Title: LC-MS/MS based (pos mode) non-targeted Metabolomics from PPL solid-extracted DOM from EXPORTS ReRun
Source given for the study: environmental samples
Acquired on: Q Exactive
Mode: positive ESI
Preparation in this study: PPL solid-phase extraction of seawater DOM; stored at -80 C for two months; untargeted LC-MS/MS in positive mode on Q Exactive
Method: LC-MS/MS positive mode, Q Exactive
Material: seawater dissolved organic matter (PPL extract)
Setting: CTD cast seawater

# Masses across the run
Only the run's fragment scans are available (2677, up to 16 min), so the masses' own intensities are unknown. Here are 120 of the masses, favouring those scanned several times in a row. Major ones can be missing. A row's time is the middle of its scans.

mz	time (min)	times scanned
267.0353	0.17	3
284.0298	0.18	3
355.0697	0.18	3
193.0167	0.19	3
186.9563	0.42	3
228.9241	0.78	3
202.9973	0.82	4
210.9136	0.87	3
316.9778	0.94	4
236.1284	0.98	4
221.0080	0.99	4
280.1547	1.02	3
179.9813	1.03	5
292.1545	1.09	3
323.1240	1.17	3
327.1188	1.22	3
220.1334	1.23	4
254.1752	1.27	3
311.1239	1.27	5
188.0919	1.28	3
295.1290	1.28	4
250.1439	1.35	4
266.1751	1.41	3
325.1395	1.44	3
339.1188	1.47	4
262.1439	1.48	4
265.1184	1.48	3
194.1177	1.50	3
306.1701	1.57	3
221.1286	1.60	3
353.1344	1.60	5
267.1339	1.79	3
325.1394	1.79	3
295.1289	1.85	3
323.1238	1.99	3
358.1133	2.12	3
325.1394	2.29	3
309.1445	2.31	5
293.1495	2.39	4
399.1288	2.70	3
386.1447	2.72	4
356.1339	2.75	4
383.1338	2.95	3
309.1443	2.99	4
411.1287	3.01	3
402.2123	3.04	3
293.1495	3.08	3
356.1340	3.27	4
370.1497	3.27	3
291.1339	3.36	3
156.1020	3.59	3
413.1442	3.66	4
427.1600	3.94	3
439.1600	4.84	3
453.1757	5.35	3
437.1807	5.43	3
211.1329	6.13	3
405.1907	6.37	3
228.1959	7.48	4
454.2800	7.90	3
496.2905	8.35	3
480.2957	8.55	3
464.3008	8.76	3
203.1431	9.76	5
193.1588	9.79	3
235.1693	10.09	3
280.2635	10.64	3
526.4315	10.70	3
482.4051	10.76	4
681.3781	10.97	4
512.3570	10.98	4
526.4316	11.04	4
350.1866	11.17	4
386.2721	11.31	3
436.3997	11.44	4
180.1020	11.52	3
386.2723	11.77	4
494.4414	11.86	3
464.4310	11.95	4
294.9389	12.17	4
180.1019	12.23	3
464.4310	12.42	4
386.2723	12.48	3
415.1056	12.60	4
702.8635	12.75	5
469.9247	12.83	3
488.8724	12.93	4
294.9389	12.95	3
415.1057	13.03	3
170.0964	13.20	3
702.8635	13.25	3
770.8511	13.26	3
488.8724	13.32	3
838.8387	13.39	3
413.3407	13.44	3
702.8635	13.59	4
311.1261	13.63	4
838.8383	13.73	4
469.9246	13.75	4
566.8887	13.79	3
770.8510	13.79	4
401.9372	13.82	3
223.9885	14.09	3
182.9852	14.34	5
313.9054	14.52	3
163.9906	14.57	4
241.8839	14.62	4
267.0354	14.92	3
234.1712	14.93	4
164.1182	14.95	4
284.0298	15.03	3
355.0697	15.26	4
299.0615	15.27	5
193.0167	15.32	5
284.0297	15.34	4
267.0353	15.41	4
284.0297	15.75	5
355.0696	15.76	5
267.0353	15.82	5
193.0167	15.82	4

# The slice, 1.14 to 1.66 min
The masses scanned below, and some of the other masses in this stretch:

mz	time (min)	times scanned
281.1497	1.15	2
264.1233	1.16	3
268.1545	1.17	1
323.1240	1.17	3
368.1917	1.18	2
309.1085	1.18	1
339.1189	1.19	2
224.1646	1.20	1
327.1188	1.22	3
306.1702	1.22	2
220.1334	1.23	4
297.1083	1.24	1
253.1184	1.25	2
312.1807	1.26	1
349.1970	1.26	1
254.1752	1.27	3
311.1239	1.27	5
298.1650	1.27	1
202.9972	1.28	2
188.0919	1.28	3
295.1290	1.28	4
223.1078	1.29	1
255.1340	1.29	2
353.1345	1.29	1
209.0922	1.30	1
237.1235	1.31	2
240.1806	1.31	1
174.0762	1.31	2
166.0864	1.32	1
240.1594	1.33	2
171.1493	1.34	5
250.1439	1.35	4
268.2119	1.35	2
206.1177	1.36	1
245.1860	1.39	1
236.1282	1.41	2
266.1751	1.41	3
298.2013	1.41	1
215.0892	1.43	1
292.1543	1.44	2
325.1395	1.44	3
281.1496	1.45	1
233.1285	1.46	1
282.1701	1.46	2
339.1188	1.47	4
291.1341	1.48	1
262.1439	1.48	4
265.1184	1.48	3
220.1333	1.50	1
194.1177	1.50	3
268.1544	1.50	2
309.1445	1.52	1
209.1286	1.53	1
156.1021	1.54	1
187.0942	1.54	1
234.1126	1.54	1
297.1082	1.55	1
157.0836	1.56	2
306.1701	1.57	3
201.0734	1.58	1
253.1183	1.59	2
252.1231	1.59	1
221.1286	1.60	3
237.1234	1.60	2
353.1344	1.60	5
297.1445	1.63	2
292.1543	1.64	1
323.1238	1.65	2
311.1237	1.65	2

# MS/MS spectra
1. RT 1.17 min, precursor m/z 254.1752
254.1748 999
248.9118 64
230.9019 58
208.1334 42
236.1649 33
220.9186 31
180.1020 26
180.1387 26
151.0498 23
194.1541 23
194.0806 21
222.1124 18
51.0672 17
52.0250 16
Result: Composition C14H24NO3+; not identified further. This scan alone may not settle the call.

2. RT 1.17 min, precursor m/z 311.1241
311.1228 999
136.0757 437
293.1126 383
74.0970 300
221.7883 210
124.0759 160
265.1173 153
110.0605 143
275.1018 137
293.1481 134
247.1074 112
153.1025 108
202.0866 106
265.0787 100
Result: [M+H]+ of C14H18N2O6; a weak lead is alpha-Glutamyl-Tyrosine, NC(CCC(=O)O)C(=O)NC(Cc1ccc(O)cc1)C(=O)O or something close to it. Class: Carboxylic acids and derivatives.
Peak assignments: 311.1228 C14H19N2O6+ precursor; 202.0866 C12H12NO2+; 153.1025 C8H13N2O+; 136.0757 C8H10NO+; 124.0759 C7H10NO+; 110.0605 C6H8NO+; 74.0970 C4H12N+

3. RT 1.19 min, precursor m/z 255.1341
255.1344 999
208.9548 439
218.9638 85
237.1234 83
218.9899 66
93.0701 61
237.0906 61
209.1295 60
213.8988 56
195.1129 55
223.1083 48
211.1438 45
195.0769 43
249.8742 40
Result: Tentative composition C12H19N2O4+. This scan alone may not settle the call.

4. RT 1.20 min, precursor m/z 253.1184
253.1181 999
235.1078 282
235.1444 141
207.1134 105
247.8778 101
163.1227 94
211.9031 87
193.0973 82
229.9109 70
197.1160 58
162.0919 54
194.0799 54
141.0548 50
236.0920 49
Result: Likely formula C12H16N2O4 ([M+H]+, ion C12H17N2O4+).
Peak assignments: 253.1181 C12H17N2O4+ precursor; 236.0920 C12H14NO4+ (NH3 lost); 235.1078 C12H15N2O3+ (H2O lost); 207.1134 C11H15N2O2+ (CH2O2 lost); 193.0973 C10H13N2O2+ (C2H4O2 lost); 163.1227 C10H15N2+ (C2H2O4 lost); 162.0919 C10H12NO+ (C2H5NO3 lost); 141.0548 C7H9O3+
Candidates for C12H16N2O4 [M+H]+, with the chance of each: 3-ethyl-2,5-pyrazinedipropanoic acid, CCc1nc(CCC(=O)O)cnc1CCC(=O)O (35%); not listed (65%)

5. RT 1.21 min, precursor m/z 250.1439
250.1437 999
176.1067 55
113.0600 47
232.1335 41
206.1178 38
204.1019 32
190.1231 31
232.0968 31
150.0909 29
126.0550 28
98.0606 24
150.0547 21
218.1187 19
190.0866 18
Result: Composition C14H20NO3+; not identified further.
Peak assignments: 250.1437 C14H20NO3+ precursor; 232.1335 C14H18NO2+ (H2O lost); 218.1187 C13H16NO2+ (CH4O lost); 206.1178 C12H16NO2+ (C2H4O lost); 204.1019 C12H14NO2+ (C2H6O lost); 190.1231 C12H16NO+ (C2H4O2 lost); 190.0866 C11H12NO2+ (C3H8O lost); 176.1067 C11H14NO+ (C3H6O2 lost); 150.0909 C9H12NO+; 150.0547 C8H8NO2+; 126.0550 C6H8NO2+; 113.0600 C6H9O2+; 98.0606 C5H8NO+

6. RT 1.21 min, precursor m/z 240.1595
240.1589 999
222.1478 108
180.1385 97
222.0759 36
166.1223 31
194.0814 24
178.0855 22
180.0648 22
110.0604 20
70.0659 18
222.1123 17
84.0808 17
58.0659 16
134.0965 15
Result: Likely formula C13H21NO3 ([M+H]+, ion C13H22NO3+).

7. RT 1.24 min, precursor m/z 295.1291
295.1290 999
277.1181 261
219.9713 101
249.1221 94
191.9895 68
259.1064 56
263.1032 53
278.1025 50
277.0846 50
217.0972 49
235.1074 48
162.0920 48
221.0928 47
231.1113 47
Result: Composition C14H19N2O5+; not identified further.

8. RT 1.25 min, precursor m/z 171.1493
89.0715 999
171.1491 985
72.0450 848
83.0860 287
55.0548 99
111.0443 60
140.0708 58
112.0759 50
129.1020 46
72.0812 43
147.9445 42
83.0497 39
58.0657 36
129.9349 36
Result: Likely formula C9H18N2O ([M+H]+, ion C9H19N2O+).
Peak assignments: 171.1491 C9H19N2O+ precursor; 129.1020 C6H13N2O+ (C3H6 lost); 112.0759 C6H10NO+ (C3H9N lost); 89.0715 C3H9N2O+ (C6H10 lost); 83.0860 C6H11+ (C3H8N2O lost); 72.0812 C4H10N+ (C5H9NO lost); 72.0450 C3H6NO+ (C6H13N lost); 55.0548 C4H7+
Candidates for C9H18N2O [M+H]+, with the chance of each: 3-Cyclohexyl-1,1-dimethylurea, CN(C)C(=O)NC1CCCCC1 (14%); not listed (86%)

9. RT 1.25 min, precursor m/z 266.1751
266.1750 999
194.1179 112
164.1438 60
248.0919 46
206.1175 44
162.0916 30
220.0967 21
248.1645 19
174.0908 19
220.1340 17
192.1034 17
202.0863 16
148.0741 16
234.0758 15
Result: Composition C15H24NO3+; not identified further.
Peak assignments: 266.1750 C15H24NO3+ precursor; 248.1645 C15H22NO2+ (H2O lost); 220.1340 C13H18NO2+ (C2H6O lost); 206.1175 C12H16NO2+ (C3H8O lost); 194.1179 C11H16NO2+ (C4H8O lost); 192.1034 C11H14NO2+ (C4H10O lost); 164.1438 C11H18N+; 162.0916 C10H12NO+

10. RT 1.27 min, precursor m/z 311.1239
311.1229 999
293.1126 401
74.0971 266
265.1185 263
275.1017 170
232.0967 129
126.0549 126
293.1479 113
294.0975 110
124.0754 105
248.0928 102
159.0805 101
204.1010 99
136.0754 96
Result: Likely formula C14H18N2O6 ([M+H]+, ion C14H19N2O6+).
Peak assignments: 311.1229 C14H19N2O6+ precursor; 294.0975 C14H16NO6+ (NH3 lost); 265.1185 C13H17N2O4+ (CH2O2 lost); 248.0928 C13H14NO4+ (CH5NO2 lost); 232.0967 C13H14NO3+ (CH5NO3 lost); 159.0805 C11H11O+; 136.0754 C8H10NO+; 126.0549 C6H8NO2+; 124.0754 C7H10NO+; 74.0971 C4H12N+

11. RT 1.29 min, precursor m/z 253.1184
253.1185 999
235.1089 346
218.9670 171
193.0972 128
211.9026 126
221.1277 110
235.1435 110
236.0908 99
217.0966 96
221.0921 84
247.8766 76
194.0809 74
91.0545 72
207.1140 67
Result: Likely formula C12H16N2O4 ([M+H]+, ion C12H17N2O4+).
Peak assignments: 253.1185 C12H17N2O4+ precursor; 235.1089 C12H15N2O3+ (H2O lost); 221.0921 C11H13N2O3+ (CH4O lost); 207.1140 C11H15N2O2+ (CH2O2 lost); 194.0809 C10H12NO3+ (C2H5NO lost); 193.0972 C10H13N2O2+ (C2H4O2 lost); 91.0545 C7H7+
Candidates for C12H16N2O4 [M+H]+, with the chance of each: (south)-methanocarba-thymidine, Cc1cn(C23CC(O)C(CO)C2C3)c(=O)[nH]c1=O (18%); 3-ethyl-2,5-pyrazinedipropanoic acid, CCc1nc(CCC(=O)O)cnc1CCC(=O)O (7%); not listed (75%)

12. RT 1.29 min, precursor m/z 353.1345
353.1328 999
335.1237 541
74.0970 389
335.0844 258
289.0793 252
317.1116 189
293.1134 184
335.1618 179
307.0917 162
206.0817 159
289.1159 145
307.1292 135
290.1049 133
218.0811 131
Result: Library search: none. No confident formula. Losses from the precursor: CH2O2 to 307.1292, C2H4O2 to 293.1134. By mass alone: 74.0970 C4H12N+.

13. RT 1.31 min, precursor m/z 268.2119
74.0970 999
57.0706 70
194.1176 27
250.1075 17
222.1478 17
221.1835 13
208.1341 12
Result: Tentative composition C12H30NO5+.
Peak assignments: 57.0706 C4H9+

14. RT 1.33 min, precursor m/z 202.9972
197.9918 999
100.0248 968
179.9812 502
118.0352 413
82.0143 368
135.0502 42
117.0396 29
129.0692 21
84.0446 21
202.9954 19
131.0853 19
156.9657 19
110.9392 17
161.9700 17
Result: Probably not a sample metabolite as such: magnesium adduct ion, MgC4H7N2O4S+.

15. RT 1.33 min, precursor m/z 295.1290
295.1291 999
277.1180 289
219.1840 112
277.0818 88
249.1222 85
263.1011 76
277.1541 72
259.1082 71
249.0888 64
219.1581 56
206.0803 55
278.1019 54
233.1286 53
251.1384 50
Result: Composition C14H19N2O5+; not identified further.

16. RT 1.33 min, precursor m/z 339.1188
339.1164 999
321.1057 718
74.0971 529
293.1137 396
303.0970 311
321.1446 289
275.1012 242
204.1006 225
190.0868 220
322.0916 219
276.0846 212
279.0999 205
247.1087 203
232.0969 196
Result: Tentative composition C15H19N2O7+.
Peak assignments: 339.1164 C15H19N2O7+ precursor; 293.1137 C14H17N2O5+ (CH2O2 lost); 275.1012 C11H17NO7+•; 247.1087 C13H15N2O3+ (C2H4O4 lost); 232.0969 C13H14NO3+; 190.0868 C11H12NO2+; 74.0971 C4H12N+

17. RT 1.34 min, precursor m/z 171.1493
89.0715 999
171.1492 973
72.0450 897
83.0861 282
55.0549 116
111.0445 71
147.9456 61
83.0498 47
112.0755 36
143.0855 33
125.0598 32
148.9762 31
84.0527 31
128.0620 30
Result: Likely formula C9H18N2O ([M+H]+, ion C9H19N2O+).
Peak assignments: 171.1492 C9H19N2O+ precursor; 89.0715 C3H9N2O+ (C6H10 lost); 83.0861 C6H11+ (C3H8N2O lost); 83.0498 C5H7O+ (C4H12N2 lost); 72.0450 C3H6NO+ (C6H13N lost); 55.0549 C4H7+
Candidates for C9H18N2O [M+H]+, with the chance of each: 3-Cyclohexyl-1,1-dimethylurea, CN(C)C(=O)NC1CCCCC1 (14%); not listed (86%)

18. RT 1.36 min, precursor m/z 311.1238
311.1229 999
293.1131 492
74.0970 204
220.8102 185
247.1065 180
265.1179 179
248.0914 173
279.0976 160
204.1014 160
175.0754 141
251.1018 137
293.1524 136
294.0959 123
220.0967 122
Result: Likely formula C14H18N2O6 ([M+H]+, ion C14H19N2O6+).
Peak assignments: 311.1229 C14H19N2O6+ precursor; 293.1131 C14H17N2O5+ (H2O lost); 279.0976 C13H15N2O5+ (CH4O lost); 220.0967 C12H14NO3+ (C2H5NO3 lost); 175.0754 C11H11O2+; 74.0970 C4H12N+

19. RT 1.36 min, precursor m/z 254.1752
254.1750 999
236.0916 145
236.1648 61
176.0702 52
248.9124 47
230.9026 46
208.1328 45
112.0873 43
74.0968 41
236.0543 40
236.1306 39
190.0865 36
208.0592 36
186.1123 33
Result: Tentative composition C14H24NO3+.

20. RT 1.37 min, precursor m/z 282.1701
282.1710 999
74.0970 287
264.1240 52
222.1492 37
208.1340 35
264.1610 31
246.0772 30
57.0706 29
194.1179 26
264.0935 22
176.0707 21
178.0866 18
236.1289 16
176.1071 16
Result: Likely formula C15H23NO4 ([M+H]+, ion C15H24NO4+).
Peak assignments: 282.1710 C15H24NO4+ precursor; 264.1610 C15H22NO3+ (H2O lost); 236.1289 C13H18NO3+ (C2H6O lost); 222.1492 C13H20NO2+ (C2H4O2 lost); 208.1340 C12H18NO2+ (C3H6O2 lost); 194.1179 C11H16NO2+ (C4H8O2 lost); 178.0866 C10H12NO2+; 176.1071 C11H14NO+; 74.0970 C4H12N+; 57.0706 C4H9+

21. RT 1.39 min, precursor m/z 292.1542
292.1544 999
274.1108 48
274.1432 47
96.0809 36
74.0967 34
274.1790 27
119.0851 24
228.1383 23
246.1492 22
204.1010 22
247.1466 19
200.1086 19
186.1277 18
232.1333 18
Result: Composition C16H22NO4+; not identified further.
Peak assignments: 292.1544 C16H22NO4+ precursor; 246.1492 C15H20NO2+ (CH2O2 lost); 232.1333 C14H18NO2+ (C2H4O2 lost); 228.1383 C15H18NO+ (CH2O2 + H2O lost); 200.1086 C13H14NO+ (C3H8O3 lost); 186.1277 C13H16N+; 119.0851 C9H11+; 96.0809 C6H10N+; 74.0967 C4H12N+
Candidates for C16H21NO4 [M+H]+, with the chance of each: O=C1CC2CC3C(=O)C4(O)N5CCCC13C4(C2)C(O)CC5 (31%); O=C1CC2=C(CCCN3CCC4=CCC(O)C(O)C423)CO1 (in silico) (3%); CC1CC2CC(=O)OC3(C1)N1CCCC23C(=O)C2OC2C1 (in silico) (3%); not listed (63%)

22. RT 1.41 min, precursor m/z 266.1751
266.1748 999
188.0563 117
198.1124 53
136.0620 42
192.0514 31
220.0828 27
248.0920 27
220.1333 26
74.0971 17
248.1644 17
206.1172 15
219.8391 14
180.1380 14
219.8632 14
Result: Composition C15H24NO3+; not identified further. This scan alone may not settle the call.

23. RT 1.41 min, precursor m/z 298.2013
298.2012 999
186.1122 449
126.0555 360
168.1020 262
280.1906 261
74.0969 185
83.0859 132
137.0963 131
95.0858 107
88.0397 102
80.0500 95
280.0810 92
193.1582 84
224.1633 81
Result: Composition C16H28NO4+; not identified further.
Peak assignments: 298.2012 C16H28NO4+ precursor; 186.1122 C9H16NO3+; 168.1020 C9H14NO2+; 137.0963 C9H13O+; 126.0555 C6H8NO2+; 95.0858 C7H11+; 88.0397 C3H6NO2+; 83.0859 C6H11+; 80.0500 C5H6N+; 74.0969 C4H12N+

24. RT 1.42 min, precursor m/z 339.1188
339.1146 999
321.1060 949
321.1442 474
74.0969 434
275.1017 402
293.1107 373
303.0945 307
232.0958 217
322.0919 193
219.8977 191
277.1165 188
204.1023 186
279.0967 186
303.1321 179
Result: Tentative composition C15H19N2O7+.

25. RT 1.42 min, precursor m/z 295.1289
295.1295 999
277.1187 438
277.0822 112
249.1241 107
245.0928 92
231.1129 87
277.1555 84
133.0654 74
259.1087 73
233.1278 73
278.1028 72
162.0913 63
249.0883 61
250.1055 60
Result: Likely formula C14H18N2O5 ([M+H]+, ion C14H19N2O5+).
Peak assignments: 295.1295 C14H19N2O5+ precursor; 278.1028 C14H16NO5+ (NH3 lost); 277.1187 C14H17N2O4+ (H2O lost); 259.1087 C14H15N2O3+ (2 H2O lost); 249.1241 C13H17N2O3+ (CH2O2 lost); 249.0883 C12H13N2O4+ (C2H6O lost); 245.0928 C13H13N2O3+; 231.1129 C13H15N2O2+ (CH2O2 + H2O lost); 162.0913 C10H12NO+; 133.0654 C9H9O+

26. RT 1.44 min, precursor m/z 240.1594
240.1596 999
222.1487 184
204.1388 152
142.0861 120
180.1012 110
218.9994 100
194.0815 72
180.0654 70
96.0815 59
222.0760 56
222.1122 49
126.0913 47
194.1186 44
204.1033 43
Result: Composition C13H22NO3+; not identified further.
Peak assignments: 240.1596 C13H22NO3+ precursor; 222.1487 C13H20NO2+ (H2O lost); 204.1388 C13H18NO+ (2 H2O lost); 194.1186 C11H16NO2+ (C2H6O lost); 142.0861 C7H12NO2+ (C6H10O lost); 126.0913 C7H12NO+; 96.0815 C6H10N+

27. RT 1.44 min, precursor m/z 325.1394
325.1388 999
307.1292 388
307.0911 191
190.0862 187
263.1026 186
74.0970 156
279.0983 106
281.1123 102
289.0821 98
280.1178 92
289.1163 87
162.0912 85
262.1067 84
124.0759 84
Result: Tentative composition C15H21N2O6+.
Peak assignments: 325.1388 C15H21N2O6+ precursor; 307.1292 C15H19N2O5+ (H2O lost); 280.1178 C14H18NO5+ (CH3NO lost); 279.0983 C13H15N2O5+ (C2H6O lost); 263.1026 C13H15N2O4+ (C2H6O2 lost); 190.0862 C11H12NO2+; 162.0912 C10H12NO+; 124.0759 C7H10NO+; 74.0970 C4H12N+

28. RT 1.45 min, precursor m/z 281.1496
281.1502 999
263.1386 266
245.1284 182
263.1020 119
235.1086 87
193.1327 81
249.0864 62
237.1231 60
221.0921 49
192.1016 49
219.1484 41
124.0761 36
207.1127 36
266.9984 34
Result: Composition C14H21N2O4+; not identified further.

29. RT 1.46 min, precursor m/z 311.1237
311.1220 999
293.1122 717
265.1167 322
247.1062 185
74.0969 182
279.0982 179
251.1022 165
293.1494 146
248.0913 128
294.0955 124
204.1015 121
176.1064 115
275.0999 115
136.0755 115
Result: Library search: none. No confident formula. Losses from the precursor: CH4O to 279.0982, C2H4O2 to 251.1022. By mass alone: 74.0969 C4H12N+.

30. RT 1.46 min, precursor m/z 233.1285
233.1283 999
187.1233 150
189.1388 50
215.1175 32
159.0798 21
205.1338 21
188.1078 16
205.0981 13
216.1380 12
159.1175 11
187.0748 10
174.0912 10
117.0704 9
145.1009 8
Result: Composition C13H17N2O2+; not identified further.
Peak assignments: 233.1283 C13H17N2O2+ precursor; 205.1338 C12H17N2O+ (CO lost); 205.0981 C11H13N2O2+ (C2H4 lost); 189.1388 C12H17N2+ (CO2 lost); 188.1078 C12H14NO+ (CH3NO lost); 187.1233 C12H15N2+ (CH2O2 lost); 174.0912 C11H12NO+ (C2H5NO lost); 159.1175 C12H15+ (CH2N2O2 lost); 145.1009 C11H13+ (C2H4N2O2 lost); 117.0704 C9H9+

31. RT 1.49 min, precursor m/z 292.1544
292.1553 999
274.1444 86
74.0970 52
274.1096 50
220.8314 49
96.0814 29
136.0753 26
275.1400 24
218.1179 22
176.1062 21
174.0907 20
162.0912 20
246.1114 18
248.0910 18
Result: Likely formula C16H21NO4 ([M+H]+, ion C16H22NO4+).

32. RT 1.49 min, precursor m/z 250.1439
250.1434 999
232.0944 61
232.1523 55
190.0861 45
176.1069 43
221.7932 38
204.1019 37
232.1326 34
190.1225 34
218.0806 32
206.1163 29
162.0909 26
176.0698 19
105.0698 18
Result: Tentative composition C14H20NO3+.

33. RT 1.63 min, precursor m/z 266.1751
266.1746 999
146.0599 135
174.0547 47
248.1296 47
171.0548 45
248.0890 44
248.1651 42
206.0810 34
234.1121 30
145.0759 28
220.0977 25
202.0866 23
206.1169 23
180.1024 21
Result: Tentative composition C15H24NO3+.

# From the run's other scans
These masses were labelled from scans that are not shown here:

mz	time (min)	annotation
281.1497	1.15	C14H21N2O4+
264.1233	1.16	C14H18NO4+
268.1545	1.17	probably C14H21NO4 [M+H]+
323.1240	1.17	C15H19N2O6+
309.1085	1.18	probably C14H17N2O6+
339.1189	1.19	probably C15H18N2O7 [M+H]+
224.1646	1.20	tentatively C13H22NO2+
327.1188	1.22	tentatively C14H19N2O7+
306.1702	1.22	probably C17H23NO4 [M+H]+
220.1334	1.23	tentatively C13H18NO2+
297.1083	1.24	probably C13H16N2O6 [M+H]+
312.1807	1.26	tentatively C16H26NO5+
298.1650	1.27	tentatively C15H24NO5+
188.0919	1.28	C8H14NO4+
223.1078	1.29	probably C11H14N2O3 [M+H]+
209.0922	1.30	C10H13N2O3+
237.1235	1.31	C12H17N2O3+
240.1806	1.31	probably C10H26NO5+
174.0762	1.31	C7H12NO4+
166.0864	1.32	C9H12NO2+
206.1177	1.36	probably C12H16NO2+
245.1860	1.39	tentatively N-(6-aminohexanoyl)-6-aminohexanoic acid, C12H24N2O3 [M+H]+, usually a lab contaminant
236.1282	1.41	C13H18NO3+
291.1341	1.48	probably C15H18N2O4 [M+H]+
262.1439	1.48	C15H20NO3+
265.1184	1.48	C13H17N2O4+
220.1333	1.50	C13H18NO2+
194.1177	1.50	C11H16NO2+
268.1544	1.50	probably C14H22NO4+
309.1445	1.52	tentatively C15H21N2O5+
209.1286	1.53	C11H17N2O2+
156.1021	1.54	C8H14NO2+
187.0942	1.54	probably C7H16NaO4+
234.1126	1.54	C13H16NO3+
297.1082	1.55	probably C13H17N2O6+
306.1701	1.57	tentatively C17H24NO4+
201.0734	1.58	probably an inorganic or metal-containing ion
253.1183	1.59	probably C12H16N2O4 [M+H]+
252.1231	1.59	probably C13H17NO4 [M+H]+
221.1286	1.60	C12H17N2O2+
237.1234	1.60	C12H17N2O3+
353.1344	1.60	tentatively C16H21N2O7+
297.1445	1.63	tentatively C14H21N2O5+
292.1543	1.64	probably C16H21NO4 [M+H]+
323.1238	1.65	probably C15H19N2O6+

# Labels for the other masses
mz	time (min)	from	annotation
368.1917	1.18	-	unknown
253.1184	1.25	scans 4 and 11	probably C12H16N2O4 [M+H]+
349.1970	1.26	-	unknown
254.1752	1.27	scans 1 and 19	probably C14H24NO3+
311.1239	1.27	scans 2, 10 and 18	tentatively alpha-Glutamyl-Tyrosine or an isomer, C14H18N2O6 [M+H]+
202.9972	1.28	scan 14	probably a magnesium adduct ion
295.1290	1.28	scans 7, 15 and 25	probably C14H18N2O5 [M+H]+
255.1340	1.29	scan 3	tentatively C12H19N2O4+
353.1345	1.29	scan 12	unknown
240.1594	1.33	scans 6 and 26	probably C13H21NO3 [M+H]+
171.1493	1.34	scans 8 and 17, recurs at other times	probably C9H18N2O [M+H]+ (perhaps background, or a peak's tail)
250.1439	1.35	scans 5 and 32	C14H20NO3+
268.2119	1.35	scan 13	tentatively C12H30NO5+
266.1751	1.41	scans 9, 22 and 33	C15H24NO3+
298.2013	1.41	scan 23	C16H28NO4+
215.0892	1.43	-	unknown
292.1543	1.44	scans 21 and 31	probably C16H21NO4 [M+H]+
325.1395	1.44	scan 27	tentatively C15H21N2O6+
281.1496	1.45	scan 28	probably C14H21N2O4+
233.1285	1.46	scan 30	C13H17N2O2+
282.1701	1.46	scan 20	probably C15H23NO4 [M+H]+
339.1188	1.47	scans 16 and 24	tentatively C15H19N2O7+
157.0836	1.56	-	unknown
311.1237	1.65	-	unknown